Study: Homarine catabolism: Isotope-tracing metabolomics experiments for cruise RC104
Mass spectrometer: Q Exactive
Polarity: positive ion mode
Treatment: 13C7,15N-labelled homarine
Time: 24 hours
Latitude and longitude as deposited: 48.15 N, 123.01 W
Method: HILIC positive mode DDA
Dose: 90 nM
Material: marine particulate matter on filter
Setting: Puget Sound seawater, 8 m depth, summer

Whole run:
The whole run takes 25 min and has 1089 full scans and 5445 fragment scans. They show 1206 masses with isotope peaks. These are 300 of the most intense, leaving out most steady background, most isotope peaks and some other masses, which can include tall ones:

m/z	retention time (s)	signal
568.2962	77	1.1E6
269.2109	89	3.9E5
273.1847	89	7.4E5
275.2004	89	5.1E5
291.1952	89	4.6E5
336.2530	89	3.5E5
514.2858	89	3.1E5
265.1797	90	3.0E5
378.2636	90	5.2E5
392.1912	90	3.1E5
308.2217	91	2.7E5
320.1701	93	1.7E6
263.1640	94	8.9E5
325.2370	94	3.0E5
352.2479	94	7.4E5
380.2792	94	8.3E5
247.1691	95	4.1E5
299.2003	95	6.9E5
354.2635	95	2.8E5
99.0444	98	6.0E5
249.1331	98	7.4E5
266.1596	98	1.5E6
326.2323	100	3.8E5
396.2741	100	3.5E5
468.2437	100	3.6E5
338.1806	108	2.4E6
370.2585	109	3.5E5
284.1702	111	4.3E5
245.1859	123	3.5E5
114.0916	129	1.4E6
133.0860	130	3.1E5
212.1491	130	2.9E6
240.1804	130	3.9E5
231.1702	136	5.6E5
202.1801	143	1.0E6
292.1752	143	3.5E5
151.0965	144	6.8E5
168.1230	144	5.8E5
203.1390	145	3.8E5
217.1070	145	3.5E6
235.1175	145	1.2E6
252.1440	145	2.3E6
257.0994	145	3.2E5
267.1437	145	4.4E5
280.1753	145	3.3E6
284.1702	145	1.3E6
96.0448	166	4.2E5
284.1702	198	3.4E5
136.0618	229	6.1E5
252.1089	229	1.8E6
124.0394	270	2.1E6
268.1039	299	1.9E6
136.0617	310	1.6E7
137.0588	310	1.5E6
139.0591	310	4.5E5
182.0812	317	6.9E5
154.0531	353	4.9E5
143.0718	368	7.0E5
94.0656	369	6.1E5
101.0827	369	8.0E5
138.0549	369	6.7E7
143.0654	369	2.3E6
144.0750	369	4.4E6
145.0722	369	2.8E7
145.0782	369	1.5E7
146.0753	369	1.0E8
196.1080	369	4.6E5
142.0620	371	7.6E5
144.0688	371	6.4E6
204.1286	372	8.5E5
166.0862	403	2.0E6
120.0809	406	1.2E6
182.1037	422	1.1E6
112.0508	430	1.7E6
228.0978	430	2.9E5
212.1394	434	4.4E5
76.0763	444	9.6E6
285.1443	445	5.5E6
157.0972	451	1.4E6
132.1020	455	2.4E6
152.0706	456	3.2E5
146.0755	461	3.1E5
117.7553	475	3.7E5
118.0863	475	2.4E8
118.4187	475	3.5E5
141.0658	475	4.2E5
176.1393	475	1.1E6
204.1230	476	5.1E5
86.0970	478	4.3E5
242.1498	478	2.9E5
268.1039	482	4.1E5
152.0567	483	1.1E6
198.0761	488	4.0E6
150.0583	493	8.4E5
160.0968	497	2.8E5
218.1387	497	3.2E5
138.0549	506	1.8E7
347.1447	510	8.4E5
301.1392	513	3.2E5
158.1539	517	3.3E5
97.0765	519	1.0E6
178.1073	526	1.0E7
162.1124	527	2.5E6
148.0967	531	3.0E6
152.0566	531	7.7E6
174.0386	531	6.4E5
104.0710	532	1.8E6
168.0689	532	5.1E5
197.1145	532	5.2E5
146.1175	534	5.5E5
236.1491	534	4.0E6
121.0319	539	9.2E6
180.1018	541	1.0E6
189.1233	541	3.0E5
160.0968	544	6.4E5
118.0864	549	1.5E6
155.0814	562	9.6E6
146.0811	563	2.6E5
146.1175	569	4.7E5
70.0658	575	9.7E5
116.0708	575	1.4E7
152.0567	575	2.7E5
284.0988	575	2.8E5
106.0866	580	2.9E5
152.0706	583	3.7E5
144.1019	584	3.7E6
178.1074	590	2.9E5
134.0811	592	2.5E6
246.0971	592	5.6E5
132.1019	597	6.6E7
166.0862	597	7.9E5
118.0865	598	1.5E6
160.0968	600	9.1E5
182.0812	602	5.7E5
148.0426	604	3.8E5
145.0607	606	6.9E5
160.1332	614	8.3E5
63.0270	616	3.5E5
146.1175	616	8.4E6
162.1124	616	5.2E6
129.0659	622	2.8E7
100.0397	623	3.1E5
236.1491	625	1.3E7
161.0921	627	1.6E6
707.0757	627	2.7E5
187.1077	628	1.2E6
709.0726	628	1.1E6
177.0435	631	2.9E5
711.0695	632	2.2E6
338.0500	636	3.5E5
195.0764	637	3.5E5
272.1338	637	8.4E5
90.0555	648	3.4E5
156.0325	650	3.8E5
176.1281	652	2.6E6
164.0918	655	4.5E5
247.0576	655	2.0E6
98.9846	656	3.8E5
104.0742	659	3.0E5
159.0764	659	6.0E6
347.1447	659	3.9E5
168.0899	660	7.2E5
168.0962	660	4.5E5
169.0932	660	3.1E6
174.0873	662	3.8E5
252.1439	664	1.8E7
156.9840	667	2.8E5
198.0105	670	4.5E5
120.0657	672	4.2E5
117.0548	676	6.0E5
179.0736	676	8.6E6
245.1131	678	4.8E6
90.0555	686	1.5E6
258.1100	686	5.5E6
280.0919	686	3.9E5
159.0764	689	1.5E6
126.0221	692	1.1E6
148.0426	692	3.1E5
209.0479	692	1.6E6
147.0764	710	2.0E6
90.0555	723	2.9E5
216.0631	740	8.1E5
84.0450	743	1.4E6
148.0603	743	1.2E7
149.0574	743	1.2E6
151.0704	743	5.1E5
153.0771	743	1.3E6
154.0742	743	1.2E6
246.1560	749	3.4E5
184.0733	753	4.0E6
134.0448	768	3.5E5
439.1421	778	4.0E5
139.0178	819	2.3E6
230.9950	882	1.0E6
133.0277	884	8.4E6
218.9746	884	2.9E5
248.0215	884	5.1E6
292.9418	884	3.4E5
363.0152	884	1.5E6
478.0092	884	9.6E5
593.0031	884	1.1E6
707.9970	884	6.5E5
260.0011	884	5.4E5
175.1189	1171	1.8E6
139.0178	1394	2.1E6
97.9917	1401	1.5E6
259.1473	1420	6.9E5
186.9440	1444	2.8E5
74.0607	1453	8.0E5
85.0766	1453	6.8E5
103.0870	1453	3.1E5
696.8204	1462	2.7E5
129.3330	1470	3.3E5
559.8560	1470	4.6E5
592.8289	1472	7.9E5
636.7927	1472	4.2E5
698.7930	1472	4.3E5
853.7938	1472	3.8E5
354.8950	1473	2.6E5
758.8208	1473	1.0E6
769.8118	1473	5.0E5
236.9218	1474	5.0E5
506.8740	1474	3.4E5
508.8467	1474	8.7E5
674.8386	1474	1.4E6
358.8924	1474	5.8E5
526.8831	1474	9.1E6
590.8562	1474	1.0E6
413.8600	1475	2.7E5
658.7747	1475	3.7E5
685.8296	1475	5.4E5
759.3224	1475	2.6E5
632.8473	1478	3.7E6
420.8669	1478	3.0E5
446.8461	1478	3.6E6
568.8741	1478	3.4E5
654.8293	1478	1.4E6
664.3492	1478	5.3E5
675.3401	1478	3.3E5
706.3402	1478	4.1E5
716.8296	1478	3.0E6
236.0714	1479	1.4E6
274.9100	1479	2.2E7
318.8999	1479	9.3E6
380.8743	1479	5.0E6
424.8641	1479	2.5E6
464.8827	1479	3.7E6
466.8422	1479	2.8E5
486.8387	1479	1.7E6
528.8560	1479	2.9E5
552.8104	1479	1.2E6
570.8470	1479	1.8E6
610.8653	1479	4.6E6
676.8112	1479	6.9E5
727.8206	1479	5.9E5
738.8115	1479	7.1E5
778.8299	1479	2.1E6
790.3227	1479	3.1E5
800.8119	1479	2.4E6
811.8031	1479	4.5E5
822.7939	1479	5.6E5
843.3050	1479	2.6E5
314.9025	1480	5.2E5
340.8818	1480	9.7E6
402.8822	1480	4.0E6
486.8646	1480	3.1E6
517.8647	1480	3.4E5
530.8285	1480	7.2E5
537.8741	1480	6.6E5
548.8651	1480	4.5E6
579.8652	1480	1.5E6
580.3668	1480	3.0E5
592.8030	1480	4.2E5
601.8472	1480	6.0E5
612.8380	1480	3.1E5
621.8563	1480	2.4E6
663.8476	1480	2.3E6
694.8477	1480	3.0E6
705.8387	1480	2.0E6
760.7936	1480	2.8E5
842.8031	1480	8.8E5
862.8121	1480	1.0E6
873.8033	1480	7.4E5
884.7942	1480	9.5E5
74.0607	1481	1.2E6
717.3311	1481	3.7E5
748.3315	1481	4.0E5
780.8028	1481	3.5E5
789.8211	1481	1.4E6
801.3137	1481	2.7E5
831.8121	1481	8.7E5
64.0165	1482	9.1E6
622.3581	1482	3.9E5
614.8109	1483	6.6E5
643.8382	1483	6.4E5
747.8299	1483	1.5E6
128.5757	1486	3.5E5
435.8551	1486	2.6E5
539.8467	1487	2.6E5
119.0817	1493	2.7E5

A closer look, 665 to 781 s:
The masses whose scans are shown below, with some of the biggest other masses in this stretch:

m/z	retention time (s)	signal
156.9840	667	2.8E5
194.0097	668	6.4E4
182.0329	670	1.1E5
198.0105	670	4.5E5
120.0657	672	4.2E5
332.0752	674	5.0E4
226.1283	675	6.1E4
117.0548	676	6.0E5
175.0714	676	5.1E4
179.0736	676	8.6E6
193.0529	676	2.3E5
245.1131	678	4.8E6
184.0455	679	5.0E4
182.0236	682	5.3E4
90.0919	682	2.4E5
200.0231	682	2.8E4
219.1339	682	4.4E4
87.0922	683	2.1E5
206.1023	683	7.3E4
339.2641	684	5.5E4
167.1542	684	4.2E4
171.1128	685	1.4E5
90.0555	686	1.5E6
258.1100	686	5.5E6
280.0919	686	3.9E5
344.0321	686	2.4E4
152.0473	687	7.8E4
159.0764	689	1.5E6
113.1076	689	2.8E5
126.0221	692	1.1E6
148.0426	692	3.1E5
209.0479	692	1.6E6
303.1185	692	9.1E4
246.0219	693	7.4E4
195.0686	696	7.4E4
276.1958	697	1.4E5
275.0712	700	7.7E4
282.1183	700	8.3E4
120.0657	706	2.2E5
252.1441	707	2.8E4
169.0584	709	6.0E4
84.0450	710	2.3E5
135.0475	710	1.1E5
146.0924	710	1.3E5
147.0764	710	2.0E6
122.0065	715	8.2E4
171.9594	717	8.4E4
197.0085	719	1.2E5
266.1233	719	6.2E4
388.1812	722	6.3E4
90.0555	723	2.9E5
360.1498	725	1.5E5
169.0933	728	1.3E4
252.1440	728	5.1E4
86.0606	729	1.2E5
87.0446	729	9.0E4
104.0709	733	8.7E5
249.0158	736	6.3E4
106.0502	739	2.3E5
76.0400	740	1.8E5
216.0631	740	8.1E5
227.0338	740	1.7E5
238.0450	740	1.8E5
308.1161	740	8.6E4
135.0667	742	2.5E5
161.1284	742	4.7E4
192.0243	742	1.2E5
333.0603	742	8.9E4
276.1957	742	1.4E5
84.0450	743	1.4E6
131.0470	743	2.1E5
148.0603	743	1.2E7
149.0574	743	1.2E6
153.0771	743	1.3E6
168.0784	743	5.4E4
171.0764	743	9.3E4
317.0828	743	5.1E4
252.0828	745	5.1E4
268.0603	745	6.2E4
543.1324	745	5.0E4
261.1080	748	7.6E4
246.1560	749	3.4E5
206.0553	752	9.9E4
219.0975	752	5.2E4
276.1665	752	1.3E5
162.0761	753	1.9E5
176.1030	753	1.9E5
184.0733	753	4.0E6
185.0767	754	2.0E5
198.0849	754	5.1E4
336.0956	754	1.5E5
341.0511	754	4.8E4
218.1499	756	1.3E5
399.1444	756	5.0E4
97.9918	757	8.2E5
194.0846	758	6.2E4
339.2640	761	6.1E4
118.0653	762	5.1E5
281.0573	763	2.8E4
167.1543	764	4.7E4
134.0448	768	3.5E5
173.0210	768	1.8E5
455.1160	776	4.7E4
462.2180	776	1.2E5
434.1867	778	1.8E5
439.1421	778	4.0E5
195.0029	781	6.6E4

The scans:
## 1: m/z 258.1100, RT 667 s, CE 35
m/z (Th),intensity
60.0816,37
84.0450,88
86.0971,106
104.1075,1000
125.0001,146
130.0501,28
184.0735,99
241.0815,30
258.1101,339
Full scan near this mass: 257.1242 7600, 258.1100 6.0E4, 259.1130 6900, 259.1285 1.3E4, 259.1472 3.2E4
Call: Level 2: Glycero-3-phosphocholine | C8H21NO6P | [M]+ | O=P(O)(OCC[N+](C)(C)C)OCC(O)CO. Compound class: Lipids and lipid-like molecules / Glycerophospholipids.
Peak assignments: 60.0816: C3H10N+ | 86.0971: C5H12N+ | 104.1075: C5H14NO+ | 125.0001: C2H6O4P+ | 184.0735: C5H15NO4P+ | 258.1101: C8H21NO6P+ (precursor)

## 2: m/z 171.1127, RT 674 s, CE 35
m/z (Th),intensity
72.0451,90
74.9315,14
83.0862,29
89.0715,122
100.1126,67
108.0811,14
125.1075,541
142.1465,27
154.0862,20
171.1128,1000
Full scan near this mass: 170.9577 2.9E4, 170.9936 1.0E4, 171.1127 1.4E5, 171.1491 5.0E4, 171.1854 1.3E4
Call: C8H15N2O2+; most likely C8H14N2O2 as [M+H]+. No structure assigned. Class: Carboxylic acids and derivatives.
Peak assignments: 72.0451: C3H6NO+ | 83.0862: C6H11+ | 89.0715: C3H9N2O+ | 100.1126: C6H14N+ | 125.1075: C7H13N2+ | 171.1128: C8H15N2O2+ (precursor)
Structure candidates for C8H14N2O2 [M+H]+, most likely first: 2-(2-cyanoethylamino)-3-methylbutanoic acid, CC(C)C(NCCC#N)C(=O)O 0.08 | CC1=NCCCCC(C(=O)O)N1 0.06 | CC1=NC(C(=O)O)CC(C)(C)N1 (in silico) 0.03 | none of these 0.83

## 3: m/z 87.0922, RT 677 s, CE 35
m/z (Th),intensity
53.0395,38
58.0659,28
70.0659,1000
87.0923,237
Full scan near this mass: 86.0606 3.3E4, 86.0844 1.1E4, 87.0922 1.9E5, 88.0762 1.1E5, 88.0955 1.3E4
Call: C4H11N2+; most likely C4H10N2 as [M+H]+. No structure assigned.
Peak assignments: 70.0659: C4H8N+ | 87.0923: C4H11N2+ (precursor)

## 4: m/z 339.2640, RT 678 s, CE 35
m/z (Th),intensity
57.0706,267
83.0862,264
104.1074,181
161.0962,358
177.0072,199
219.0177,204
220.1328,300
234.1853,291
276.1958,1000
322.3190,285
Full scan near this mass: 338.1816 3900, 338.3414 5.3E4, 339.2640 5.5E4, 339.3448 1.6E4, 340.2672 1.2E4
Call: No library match. Ranked ion formulas (unconfirmed): C19H35N2O3+ 0.52. The first would be C19H34N2O3 as [M+H]+. Assuming C19H35N2O3+: assigned product ions: 276.1958 C17H26NO2+, 234.1853 C15H24NO+, 161.0962 C11H13O+, 104.1074 C5H14NO+, 83.0862 C6H11+, 57.0706 C4H9+.

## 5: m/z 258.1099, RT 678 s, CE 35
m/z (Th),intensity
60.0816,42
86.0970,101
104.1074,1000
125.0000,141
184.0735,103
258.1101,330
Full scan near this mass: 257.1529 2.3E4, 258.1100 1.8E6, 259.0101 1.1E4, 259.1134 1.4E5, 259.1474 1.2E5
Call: [M]+, C8H21NO6P, C[N+](C)(C)CCOP(=O)(O)OCC(O)CO, Glycero-3-phosphocholine [level 2]. (Lipids and lipid-like molecules / Glycerophospholipids).
Peak assignments: 60.0816: C3H10N+ | 86.0970: C5H12N+ | 104.1074: C5H14NO+ | 125.0000: C2H6O4P+ | 184.0735: C5H15NO4P+ | 258.1101: C8H21NO6P+ (precursor)

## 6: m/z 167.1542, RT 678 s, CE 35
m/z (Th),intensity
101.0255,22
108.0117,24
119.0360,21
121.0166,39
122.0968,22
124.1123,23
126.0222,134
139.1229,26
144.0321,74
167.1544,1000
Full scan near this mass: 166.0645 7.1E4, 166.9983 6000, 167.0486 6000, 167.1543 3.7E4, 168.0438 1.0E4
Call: Ion formula C10H19N2+; adduct and structure open. Another ion of the same compound would help confirm this.

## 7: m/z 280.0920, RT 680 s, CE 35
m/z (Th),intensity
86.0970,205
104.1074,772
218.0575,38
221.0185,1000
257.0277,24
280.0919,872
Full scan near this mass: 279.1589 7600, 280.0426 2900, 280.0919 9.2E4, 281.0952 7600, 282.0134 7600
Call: [M+Na]+ of C8H20NO6P: Glycero-3-phosphocholine, C[N+](C)(C)CCOP(=O)([O-])OCC(O)CO. Class: Glycerophospholipids.
Peak assignments: 86.0970: C5H12N+ | 104.1074: C5H14NO+ choline | 221.0185: C5H11NaO6P+ | 280.0919: C8H20NNaO6P+ (precursor)
Structure candidates for C8H20NO6P [M+Na]+, most likely first: Glycero-3-phosphocholine, C[N+](C)(C)CCOP(=O)([O-])OCC(O)CO 0.98 | none of these 0.02

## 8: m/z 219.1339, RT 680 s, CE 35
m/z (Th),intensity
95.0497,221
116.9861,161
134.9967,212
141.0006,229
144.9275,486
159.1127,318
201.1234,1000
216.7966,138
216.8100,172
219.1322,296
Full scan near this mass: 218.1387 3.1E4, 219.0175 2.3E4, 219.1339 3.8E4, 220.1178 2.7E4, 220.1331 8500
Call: Ion formula C9H19N2O4+; adduct and structure open.
Peak assignments: 95.0497: C6H7O+ | 159.1127: C7H15N2O2+ | 201.1234: C9H17N2O3+ | 219.1322: C9H19N2O4+ (precursor)

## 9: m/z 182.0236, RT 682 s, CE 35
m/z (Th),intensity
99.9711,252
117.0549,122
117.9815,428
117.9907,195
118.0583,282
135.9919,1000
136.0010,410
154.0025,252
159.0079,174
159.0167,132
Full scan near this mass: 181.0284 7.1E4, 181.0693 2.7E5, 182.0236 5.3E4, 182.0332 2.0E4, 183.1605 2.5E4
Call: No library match. Formula: undetermined. Small ions: 117.0549 C5H9O3+. The spectrum may be mixed.

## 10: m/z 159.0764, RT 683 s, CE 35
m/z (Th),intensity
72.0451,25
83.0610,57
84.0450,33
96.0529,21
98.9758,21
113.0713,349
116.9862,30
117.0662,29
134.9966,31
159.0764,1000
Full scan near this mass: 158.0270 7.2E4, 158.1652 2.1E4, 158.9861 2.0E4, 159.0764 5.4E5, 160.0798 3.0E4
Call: [M+H]+, C6H10N2O3, CC1=NC(C(=O)O)C(O)CN1, 5-hydroxyectoine [level 2]. Belongs to Organic acids and derivatives > Carboxylic acids and derivatives.
Peak assignments: 72.0451: C3H6NO+ | 83.0610: C4H7N2+ | 84.0450: C4H6NO+ | 113.0713: C5H9N2O+ | 117.0662: C4H9N2O2+ | 159.0764: C6H11N2O3+ (precursor)

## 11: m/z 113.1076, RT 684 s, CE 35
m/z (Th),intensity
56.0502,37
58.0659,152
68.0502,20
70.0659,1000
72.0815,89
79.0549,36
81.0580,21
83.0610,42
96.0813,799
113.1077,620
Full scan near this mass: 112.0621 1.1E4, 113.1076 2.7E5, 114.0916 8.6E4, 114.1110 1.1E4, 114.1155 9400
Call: C6H13N2+; most likely C6H12N2 as [M+H]+. No structure assigned.
Peak assignments: 58.0659: C3H8N+ | 70.0659: C4H8N+ | 72.0815: C4H10N+ | 83.0610: C4H7N2+ | 96.0813: C6H10N+ | 113.1077: C6H13N2+ (precursor)

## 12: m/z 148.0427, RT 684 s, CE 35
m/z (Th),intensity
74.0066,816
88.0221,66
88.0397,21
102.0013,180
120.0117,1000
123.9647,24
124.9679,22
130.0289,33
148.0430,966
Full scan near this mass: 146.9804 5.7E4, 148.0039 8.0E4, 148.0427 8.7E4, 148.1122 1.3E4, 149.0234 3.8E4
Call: Ion formula C5H10NO2S+; adduct and structure open. Class: Carboxylic acids and derivatives.
Peak assignments: 74.0066: C2H4NS+ | 88.0221: C3H6NS+ | 102.0013: C3H4NOS+ | 120.0117: C3H6NO2S+ | 148.0430: C5H10NO2S+ (precursor)
Structure candidates for C5H9NO2S [M+H]+, most likely first: ethyl 2-(methylamino)-2-sulfanylideneacetate, CCOC(=O)C(=S)NC 0.10 | none of these 0.90

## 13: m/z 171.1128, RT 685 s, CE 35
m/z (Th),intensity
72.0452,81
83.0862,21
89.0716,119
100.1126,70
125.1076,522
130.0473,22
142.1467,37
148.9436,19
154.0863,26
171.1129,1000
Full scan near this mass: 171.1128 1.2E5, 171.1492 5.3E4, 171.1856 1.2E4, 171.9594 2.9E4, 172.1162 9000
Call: C8H15N2O2+; most likely C8H14N2O2 as [M+H]+. No structure assigned. Class: Carboxylic acids and derivatives.
Peak assignments: 72.0452: C3H6NO+ | 83.0862: C6H11+ | 89.0716: C3H9N2O+ | 100.1126: C6H14N+ | 125.1076: C7H13N2+ | 154.0863: C8H12NO2+ | 171.1129: C8H15N2O2+ (precursor)

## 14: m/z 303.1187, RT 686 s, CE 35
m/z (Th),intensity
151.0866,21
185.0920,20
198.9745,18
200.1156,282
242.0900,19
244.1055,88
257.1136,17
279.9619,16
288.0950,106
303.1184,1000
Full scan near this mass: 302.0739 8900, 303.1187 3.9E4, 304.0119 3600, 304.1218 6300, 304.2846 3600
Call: C12H19N2O7+; most likely C12H18N2O7 as [M+H]+. No structure assigned. Class: Carboxylic acids and derivatives.
Peak assignments: 151.0866: C8H11N2O+ | 185.0920: C8H13N2O3+ | 244.1055: C10H16N2O5+• | 257.1136: C11H17N2O5+ | 303.1184: C12H19N2O7+ (precursor)
Structure candidates for C12H18N2O7 [M+H]+, most likely first: Mycosporine-2-glycine, COC1=C(NCC(=O)O)CC(O)(CO)CC1=NCC(=O)O 0.35 | CNC1=C(OC)C(=NC(C(=O)O)C(=O)O)CC(O)(CO)C1 (in silico) 0.05 | CCN=C1CC(O)(C(=O)O)C(O)C(NCC(=O)O)=C1OC (in silico) 0.03 | none of these 0.57

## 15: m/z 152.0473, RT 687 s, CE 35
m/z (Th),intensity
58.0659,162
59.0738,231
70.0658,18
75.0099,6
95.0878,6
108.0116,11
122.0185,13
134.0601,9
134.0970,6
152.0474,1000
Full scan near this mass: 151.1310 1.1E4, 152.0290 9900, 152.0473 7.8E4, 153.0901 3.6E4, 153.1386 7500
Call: Tentatively Caprolactam, OC1=NCCCCC1 (C6H11NO, [M+K]+). Another ion of the same compound would help confirm this.
Peak assignments: 58.0659: C3H8N+ | 70.0658: C4H8N+ | 152.0474: C6H11KNO+ (precursor)

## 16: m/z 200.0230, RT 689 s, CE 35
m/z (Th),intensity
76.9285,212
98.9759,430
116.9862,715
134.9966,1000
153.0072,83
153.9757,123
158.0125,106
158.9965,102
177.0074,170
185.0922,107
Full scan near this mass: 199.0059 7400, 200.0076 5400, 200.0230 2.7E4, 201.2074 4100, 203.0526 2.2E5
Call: Reads as calcium adduct ion (CaC6H10NO4+).

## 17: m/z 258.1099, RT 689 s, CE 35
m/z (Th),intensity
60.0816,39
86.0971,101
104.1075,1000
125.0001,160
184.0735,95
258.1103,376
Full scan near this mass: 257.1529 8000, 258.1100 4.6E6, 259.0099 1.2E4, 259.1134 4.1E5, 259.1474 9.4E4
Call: Elutes with scan 7, and together they fit one molecule, C8H20NO6P, as [M+Na]+ there and [M+H]+ here. Without that clue: C8H21NO6P, seen as [M]+. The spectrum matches Glycero-3-phosphocholine, C[N+](C)(C)CCOP(=O)(O)OCC(O)CO (MSI level 2). (Glycerophospholipids).
Peak assignments: 60.0816: C3H10N+ | 86.0971: C5H12N+ | 104.1075: C5H14NO+ | 125.0001: C2H6O4P+ | 184.0735: C5H15NO4P+ | 258.1103: C8H21NO6P+ (precursor)

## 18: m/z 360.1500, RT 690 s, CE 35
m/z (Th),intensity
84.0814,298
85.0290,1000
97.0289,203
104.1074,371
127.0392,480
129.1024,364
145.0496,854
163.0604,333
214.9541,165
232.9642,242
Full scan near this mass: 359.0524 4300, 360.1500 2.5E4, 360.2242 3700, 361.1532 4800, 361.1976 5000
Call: Ion formula C12H26NO11+; adduct and structure open. Class: Organooxygen compounds.
Peak assignments: 85.0290: C4H5O2+ | 97.0289: C5H5O2+ | 127.0392: C6H7O3+ | 145.0496: C6H9O4+ | 163.0604: C6H11O5+

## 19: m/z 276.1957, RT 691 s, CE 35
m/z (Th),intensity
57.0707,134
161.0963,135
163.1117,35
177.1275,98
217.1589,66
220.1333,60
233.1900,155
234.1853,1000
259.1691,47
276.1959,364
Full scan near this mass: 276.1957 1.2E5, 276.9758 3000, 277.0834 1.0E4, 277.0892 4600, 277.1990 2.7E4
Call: Ion formula C17H26NO2+; adduct and structure open.
Peak assignments: 57.0707: C4H9+ | 161.0963: C11H13O+ | 177.1275: C12H17O+ | 217.1589: C15H21O+ | 220.1333: C13H18NO2+ | 233.1900: C16H25O+ | 234.1853: C15H24NO+ | 259.1691: C17H23O2+ | 276.1959: C17H26NO2+ (precursor)

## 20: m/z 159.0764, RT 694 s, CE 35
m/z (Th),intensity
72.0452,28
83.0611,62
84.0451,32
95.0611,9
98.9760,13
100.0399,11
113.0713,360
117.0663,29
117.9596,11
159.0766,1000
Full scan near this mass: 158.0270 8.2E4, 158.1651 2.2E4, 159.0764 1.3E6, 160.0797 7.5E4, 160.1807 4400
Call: C6H10N2O3, seen as [M+H]+. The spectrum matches 5-hydroxyectoine, CC1=NC(C(=O)O)C(O)CN1 (MSI level 2). (Organic acids and derivatives / Carboxylic acids and derivatives).
Peak assignments: 72.0452: C3H6NO+ | 83.0611: C4H7N2+ | 84.0451: C4H6NO+ | 95.0611: C5H7N2+ | 100.0399: C4H6NO2+ | 113.0713: C5H9N2O+ | 117.0663: C4H9N2O2+ | 159.0766: C6H11N2O3+ (precursor)

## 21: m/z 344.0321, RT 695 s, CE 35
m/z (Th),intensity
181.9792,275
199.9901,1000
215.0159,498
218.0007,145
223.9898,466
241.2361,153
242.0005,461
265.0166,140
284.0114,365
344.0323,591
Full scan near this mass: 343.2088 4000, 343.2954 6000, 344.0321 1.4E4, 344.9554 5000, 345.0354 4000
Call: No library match. Formula: undetermined. Losses from the precursor: C2H4O2 to 284.0114, C6H10O5 to 181.9792.

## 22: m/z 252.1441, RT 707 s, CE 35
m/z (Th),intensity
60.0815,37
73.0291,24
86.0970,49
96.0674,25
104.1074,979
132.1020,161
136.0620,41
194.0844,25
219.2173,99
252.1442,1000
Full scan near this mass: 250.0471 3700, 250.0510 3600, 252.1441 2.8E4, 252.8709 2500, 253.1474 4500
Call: C10H22NO6+; most likely C10H22NO6 as [M]+. No structure assigned.
Peak assignments: 86.0970: C5H12N+ | 104.1074: C5H14NO+ | 132.1020: C6H14NO2+ | 252.1442: C10H22NO6+ (precursor)
Structure candidates for C10H22NO6 [M]+, most likely first: C[N+](C)(C)CCOC(=O)C(O)C(O)C(O)CO (in silico) 0.20 | none of these 0.80

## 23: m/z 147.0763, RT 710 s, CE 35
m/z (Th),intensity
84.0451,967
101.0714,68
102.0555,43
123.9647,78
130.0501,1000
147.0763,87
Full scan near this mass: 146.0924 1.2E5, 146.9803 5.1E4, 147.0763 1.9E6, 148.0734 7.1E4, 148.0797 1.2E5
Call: [M+H]+ of Glutamine (C5H10N2O3); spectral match. N=C(O)CCC(N)C(=O)O. Class: Carboxylic acids and derivatives.
Peak assignments: 84.0451: C4H6NO+ | 101.0714: C4H9N2O+ | 102.0555: C4H8NO2+ | 130.0501: C5H8NO3+ | 147.0763: C5H11N2O3+ (precursor)

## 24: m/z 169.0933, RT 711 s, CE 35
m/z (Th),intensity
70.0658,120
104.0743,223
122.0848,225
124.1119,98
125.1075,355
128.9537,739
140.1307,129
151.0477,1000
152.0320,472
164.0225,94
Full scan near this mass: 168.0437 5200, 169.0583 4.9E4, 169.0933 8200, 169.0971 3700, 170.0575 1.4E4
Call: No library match. Formula: undetermined. Small ions: 124.1119 C8H14N+. The spectrum may be mixed.

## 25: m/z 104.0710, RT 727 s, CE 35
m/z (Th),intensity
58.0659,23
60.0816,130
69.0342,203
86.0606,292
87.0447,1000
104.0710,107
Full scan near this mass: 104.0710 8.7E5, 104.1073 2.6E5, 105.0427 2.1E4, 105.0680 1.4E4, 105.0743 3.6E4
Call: Level 2: gamma-Aminobutyric acid | C4H9NO2 | [M+H]+ | OC(=O)CCCN Ambiguous: 3-aminoisobutanoic acid (CC(CN)C(=O)O) fits too. Class: Organic acids and derivatives / Carboxylic acids and derivatives.
Peak assignments: 60.0816: C3H10N+ | 69.0342: C4H5O+ | 86.0606: C4H8NO+ | 87.0447: C4H7O2+ | 104.0710: C4H10NO2+ (precursor)

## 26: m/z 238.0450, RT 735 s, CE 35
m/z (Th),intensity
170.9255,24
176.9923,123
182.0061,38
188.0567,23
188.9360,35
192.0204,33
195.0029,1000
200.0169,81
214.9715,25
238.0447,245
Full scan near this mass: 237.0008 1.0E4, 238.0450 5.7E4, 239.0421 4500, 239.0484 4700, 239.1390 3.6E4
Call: [M+Na]+ of C5H14NO6P, probably glycerol-3-phosphoethanolamine, NCCOP(=O)(O)OCC(O)CO. Class: Glycerophospholipids.
Peak assignments: 176.9923: C3H7NaO5P+ | 195.0029: C3H9NaO6P+ | 238.0447: C5H14NNaO6P+ (precursor)
Structure candidates for C5H14NO6P [M+Na]+, most likely first: glycerol-3-phosphoethanolamine, NCCOP(=O)(O)OCC(O)CO 0.73 | none of these 0.27

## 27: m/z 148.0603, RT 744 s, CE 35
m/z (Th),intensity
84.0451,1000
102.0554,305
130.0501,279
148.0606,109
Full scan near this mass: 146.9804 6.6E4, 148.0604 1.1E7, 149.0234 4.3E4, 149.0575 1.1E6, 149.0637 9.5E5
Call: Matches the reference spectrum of glutamic acid. Formula C5H9NO4, ion [M+H]+, structure NC(CCC(=O)O)C(=O)O. Compound class: Organic acids and derivatives / Carboxylic acids and derivatives.
Peak assignments: 84.0451: C4H6NO+ | 102.0554: C4H8NO2+ | 130.0501: C5H8NO3+ | 148.0606: C5H10NO4+ (precursor)

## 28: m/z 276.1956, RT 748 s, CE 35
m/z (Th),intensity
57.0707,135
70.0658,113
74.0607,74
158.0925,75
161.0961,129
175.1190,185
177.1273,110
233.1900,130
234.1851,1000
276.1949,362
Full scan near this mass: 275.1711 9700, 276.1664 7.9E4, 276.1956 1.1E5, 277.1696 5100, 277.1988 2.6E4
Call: Best ion formula, uncertain: C17H26NO2+.
Peak assignments: 57.0707: C4H9+ | 70.0658: C4H8N+ | 74.0607: C3H8NO+ | 161.0961: C11H13O+ | 177.1273: C12H17O+ | 233.1900: C16H25O+ | 234.1851: C15H24NO+ | 276.1949: C17H26NO2+ (precursor)
Structure candidates for C17H25NO2 [M+H]+, most likely first: CC(C)(C)c1cc(C2CC(=O)N2)cc(C(C)(C)C)c1O (in silico) 0.14 | none of these 0.86

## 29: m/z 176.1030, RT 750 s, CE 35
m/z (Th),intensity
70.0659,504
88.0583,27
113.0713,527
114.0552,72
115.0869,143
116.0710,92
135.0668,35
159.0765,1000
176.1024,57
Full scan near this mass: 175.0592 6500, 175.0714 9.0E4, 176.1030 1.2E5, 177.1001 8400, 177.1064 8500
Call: Putatively Citrulline (C6H13N3O3, [M+H]+): NC(=O)NCCCC(N)C(=O)O. (Organic acids and derivatives / Carboxylic acids and derivatives).
Peak assignments: 70.0659: C4H8N+ | 113.0713: C5H9N2O+ | 114.0552: C5H8NO2+ | 115.0869: C5H11N2O+ | 116.0710: C5H10NO2+ | 159.0765: C6H11N2O3+ | 176.1024: C6H14N3O3+ (precursor)

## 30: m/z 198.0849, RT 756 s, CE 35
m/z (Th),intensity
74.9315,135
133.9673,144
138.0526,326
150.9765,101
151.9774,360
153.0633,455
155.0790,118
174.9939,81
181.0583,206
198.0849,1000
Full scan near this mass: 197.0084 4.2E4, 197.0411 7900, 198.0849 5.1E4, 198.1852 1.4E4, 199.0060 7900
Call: Elutes with scan 29, and together they fit one molecule, C6H13N3O3, as [M+H]+ there and [M+Na]+ here. That would make the ion C6H13N3NaO3+.

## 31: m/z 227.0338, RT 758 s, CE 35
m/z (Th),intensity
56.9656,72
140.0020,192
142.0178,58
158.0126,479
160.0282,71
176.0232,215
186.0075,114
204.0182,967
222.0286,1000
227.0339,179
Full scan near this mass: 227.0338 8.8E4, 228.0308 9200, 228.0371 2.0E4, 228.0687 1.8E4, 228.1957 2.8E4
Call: Reads as metal adduct ion.

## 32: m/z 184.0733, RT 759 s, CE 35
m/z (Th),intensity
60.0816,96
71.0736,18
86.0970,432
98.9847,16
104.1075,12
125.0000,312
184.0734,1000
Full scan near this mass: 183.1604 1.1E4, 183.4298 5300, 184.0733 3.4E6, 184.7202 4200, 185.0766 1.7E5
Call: Ion formula C5H15NO4P+; adduct and structure open.
Peak assignments: 60.0816: C3H10N+ | 86.0970: C5H12N+ | 125.0000: C2H6O4P+ | 184.0734: C5H15NO4P+ (precursor)

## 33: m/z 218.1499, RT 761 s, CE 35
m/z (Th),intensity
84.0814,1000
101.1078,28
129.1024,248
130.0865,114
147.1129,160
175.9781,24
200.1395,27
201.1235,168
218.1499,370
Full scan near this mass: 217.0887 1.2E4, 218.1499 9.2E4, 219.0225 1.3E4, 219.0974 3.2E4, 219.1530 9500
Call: Ion formula C9H20N3O3+; adduct and structure open. Class: Carboxylic acids and derivatives.
Peak assignments: 84.0814: C5H10N+ | 129.1024: C6H13N2O+ | 130.0865: C6H12NO2+ | 147.1129: C6H15N2O2+ | 201.1235: C9H17N2O3+ | 218.1499: C9H20N3O3+ (precursor)

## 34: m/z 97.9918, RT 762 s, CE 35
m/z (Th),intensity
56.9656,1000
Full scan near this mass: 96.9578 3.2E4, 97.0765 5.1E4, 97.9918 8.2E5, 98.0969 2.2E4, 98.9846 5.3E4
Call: Reads as inorganic or metal-containing ion. This scan alone may not settle the call.

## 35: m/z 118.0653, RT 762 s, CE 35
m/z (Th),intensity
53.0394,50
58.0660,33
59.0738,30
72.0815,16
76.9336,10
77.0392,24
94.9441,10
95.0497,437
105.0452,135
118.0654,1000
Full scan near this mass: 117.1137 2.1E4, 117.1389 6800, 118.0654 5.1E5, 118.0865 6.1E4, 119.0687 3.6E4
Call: Best ion formula, uncertain: C8H8N+.

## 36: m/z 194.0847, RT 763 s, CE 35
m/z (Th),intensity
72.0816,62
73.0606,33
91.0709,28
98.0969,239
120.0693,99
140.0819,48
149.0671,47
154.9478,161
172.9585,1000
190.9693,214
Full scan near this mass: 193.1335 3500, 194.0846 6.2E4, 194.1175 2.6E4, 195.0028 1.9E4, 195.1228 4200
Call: Best ion formula, uncertain: C7H16NO3S+. This scan alone may not settle the call. Some main peaks are unassigned, so the spectrum may be mixed.

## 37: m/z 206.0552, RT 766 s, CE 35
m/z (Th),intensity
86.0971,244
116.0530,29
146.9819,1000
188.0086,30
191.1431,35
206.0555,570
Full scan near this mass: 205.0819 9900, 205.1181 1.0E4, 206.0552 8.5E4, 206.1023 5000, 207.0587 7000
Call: [M+Na]+ of C5H14NO4P, probably Phosphocholine, C[N+](C)(C)CCOP(=O)([O-])O. Class: Organic phosphoric acids and derivatives.
Peak assignments: 86.0971: C5H12N+ | 146.9819: C2H5NaO4P+ | 206.0555: C5H14NNaO4P+ (precursor)
Structure candidates for C5H14NO4P [M+Na]+, most likely first: Phosphocholine, C[N+](C)(C)CCOP(=O)([O-])O 0.89 | none of these 0.11

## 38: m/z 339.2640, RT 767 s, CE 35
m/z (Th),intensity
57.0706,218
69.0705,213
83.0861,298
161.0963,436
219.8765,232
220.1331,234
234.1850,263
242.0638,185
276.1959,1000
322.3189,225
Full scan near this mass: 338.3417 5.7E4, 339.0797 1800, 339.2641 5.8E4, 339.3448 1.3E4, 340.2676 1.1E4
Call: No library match. Ranked ion formulas (unconfirmed): C19H35N2O3+ 0.48. Small ions: 83.0861 C6H11+, 69.0705 C5H9+.

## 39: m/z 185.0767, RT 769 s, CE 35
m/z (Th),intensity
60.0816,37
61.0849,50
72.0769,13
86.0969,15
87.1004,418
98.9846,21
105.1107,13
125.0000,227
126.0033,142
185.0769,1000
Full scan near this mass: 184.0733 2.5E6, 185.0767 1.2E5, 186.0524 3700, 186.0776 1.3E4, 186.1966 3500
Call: Ion formula C5H15NO4P+; adduct and structure open. What was isolated is the M+1 isotope of that ion.

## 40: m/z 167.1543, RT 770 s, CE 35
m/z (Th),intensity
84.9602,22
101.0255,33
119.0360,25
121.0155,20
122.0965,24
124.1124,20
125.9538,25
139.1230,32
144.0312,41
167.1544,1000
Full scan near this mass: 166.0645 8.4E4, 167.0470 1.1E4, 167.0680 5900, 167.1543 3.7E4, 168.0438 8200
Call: Best ion formula, uncertain: C10H19N2+. Another ion of the same compound would help confirm this.

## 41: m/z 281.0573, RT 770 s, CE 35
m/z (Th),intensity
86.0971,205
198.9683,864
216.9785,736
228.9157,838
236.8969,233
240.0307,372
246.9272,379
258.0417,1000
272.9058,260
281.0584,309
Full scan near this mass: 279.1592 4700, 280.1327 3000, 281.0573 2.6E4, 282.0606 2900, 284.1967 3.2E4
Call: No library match. Formula: undetermined.

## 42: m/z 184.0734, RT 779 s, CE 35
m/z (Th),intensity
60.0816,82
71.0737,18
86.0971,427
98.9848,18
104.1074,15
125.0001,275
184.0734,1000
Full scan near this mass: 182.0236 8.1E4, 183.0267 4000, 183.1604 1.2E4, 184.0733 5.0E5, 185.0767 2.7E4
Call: This mass peaks at the same time as that of scan 37, and the two masses fit one molecule, C5H14NO4P, as [M+Na]+ there and [M+H]+ here. The ion is then C5H15NO4P+.
Peak assignments: 60.0816: C3H10N+ | 86.0971: C5H12N+ | 98.9848: H4O4P+ | 125.0001: C2H6O4P+ | 184.0734: C5H15NO4P+ (precursor)

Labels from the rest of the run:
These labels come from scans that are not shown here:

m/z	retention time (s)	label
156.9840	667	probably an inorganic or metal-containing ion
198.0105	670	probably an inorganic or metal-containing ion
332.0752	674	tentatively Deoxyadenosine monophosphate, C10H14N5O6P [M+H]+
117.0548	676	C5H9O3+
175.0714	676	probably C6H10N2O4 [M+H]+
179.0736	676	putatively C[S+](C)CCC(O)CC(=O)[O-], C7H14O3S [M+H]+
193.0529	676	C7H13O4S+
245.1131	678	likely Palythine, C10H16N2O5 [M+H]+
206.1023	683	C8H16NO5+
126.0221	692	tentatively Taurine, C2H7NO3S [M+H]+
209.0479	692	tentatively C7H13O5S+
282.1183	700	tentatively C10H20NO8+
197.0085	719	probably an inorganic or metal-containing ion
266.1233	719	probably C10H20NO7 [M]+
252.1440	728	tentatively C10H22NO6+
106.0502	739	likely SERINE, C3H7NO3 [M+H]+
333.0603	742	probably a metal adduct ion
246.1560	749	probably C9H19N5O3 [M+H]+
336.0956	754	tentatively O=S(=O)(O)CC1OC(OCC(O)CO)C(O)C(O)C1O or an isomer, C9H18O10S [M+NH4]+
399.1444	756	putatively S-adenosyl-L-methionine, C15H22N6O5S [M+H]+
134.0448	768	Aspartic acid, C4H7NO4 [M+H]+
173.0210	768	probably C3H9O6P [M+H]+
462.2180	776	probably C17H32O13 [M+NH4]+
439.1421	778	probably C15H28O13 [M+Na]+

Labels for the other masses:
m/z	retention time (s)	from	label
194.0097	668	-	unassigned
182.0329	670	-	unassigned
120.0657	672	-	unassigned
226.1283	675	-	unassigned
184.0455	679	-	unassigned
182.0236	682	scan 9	unassigned
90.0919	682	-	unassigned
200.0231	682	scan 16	probably a calcium adduct ion
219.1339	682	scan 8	C9H19N2O4+
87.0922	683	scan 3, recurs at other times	probably C4H10N2 [M+H]+ (perhaps background, or a peak's tail)
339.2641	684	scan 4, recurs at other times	unassigned (perhaps background, or a peak's tail)
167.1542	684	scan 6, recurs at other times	probably C10H19N2+ (perhaps background, or a peak's tail)
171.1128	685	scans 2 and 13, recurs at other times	probably C8H14N2O2 [M+H]+ (perhaps background, or a peak's tail)
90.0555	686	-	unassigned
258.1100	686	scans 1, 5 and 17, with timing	putatively Glycero-3-phosphocholine, C8H21NO6P [M]+, though it may just be [M+H]+ of the molecule that gives 280.0919 (Glycero-3-phosphocholine)
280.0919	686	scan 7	Glycero-3-phosphocholine, C8H20NO6P [M+Na]+
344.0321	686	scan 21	unassigned
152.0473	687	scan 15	tentatively Caprolactam, C6H11NO [M+K]+, usually a lab contaminant
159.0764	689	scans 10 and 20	putatively 5-hydroxyectoine, C6H10N2O3 [M+H]+
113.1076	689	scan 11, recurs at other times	probably C6H12N2 [M+H]+ (perhaps background, or a peak's tail)
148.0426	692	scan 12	C5H10NO2S+
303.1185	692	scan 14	probably C12H18N2O7 [M+H]+
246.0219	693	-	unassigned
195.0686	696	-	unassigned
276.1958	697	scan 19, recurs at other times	C17H26NO2+ (perhaps background, or a peak's tail)
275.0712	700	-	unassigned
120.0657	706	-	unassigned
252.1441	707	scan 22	probably C10H22NO6 [M]+
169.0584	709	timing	probably [M+Na]+ of the molecule that gives 147.0764 (putatively Glutamine)
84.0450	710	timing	probably an in-source fragment of the molecule that gives 147.0764 (putatively Glutamine)
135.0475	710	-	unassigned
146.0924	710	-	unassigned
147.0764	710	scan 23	putatively Glutamine, C5H10N2O3 [M+H]+
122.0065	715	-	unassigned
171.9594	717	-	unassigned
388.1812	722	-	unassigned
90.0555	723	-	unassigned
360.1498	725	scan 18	C12H26NO11+
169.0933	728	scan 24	unassigned
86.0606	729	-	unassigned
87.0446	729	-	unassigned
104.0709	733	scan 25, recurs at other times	putatively gamma-Aminobutyric acid or an isomer, C4H9NO2 [M+H]+ (perhaps background, or a peak's tail)
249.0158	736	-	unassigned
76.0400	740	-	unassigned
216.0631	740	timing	probably [M+H]+ of the molecule that gives 238.0450 (likely glycerol-3-phosphoethanolamine)
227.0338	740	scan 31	probably a metal adduct ion
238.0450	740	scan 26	likely glycerol-3-phosphoethanolamine, C5H14NO6P [M+Na]+
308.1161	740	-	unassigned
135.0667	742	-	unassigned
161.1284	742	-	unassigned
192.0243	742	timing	probably [M+2Na-H]+ of the molecule that gives 148.0603 (putatively glutamic acid)
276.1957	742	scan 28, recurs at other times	tentatively C17H26NO2+ (perhaps background, or a peak's tail)
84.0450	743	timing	probably an in-source fragment of the molecule that gives 148.0603 (putatively glutamic acid)
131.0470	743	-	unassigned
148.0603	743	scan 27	putatively glutamic acid, C5H9NO4 [M+H]+
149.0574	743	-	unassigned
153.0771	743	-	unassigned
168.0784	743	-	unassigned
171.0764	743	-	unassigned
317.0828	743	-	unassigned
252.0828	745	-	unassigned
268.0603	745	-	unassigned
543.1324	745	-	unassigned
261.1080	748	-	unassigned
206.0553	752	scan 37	likely Phosphocholine, C5H14NO4P [M+Na]+
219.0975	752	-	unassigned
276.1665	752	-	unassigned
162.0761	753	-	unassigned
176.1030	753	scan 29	putatively Citrulline, C6H13N3O3 [M+H]+
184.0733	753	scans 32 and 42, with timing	probably [M+H]+ of the molecule that gives 206.0553 (likely Phosphocholine)
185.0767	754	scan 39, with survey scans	probably an isotope peak of 184.0733
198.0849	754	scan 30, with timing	probably [M+Na]+ of the molecule that gives 176.1030 (putatively Citrulline)
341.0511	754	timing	probably [M+Na]+ of the molecule that gives 336.0956 (tentatively O=S(=O)(O)CC1OC(OCC(O)CO)C(O)C(O)C1O or an isomer)
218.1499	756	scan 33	C9H20N3O3+
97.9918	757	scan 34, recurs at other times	probably an inorganic or metal-containing ion (perhaps background, or a peak's tail)
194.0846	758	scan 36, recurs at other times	tentatively C7H16NO3S+ (the spectrum may be mixed) (perhaps background, or a peak's tail)
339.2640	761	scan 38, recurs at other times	unassigned (perhaps background, or a peak's tail)
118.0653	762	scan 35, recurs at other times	tentatively C8H8N+ (perhaps background, or a peak's tail)
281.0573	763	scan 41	unassigned
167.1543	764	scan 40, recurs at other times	tentatively C10H19N2+ (perhaps background, or a peak's tail)
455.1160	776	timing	probably [M+K]+ of the molecule that gives 439.1421 (C15H28O13)
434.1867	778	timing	probably [M+NH4]+ of the molecule that gives 439.1421 (C15H28O13)
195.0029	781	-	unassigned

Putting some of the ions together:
- At 710 s, 3 masses probably come from one molecule, putatively Glutamine (C5H10N2O3): 147.0764 [M+H]+, 169.0584 [M+Na]+ and 84.0450 fragment.
- At 740 s, 2 masses probably come from one molecule, likely glycerol-3-phosphoethanolamine (C5H14NO6P): 238.0450 [M+Na]+ and 216.0631 [M+H]+.
- At 743 s, 3 masses probably come from one molecule, putatively glutamic acid (C5H9NO4): 148.0603 [M+H]+, 192.0243 [M+2Na-H]+ and 84.0450 fragment.
- At 752 s, 2 masses probably come from one molecule, likely Phosphocholine (C5H14NO4P): 206.0553 [M+Na]+ and 184.0733 [M+H]+.
- At 753 s, 2 masses probably come from one molecule, putatively Citrulline (C6H13N3O3): 176.1030 [M+H]+ and 198.0849 [M+Na]+.
- At 754 s, 2 masses probably come from one molecule, tentatively O=S(=O)(O)CC1OC(OCC(O)CO)C(O)C(O)C1O or an isomer (C9H18O10S): 336.0956 [M+NH4]+ and 341.0511 [M+Na]+.
- At 778 s, 3 masses probably come from one molecule, C15H28O13: 439.1421 [M+Na]+, 434.1867 [M+NH4]+ and 455.1160 [M+K]+.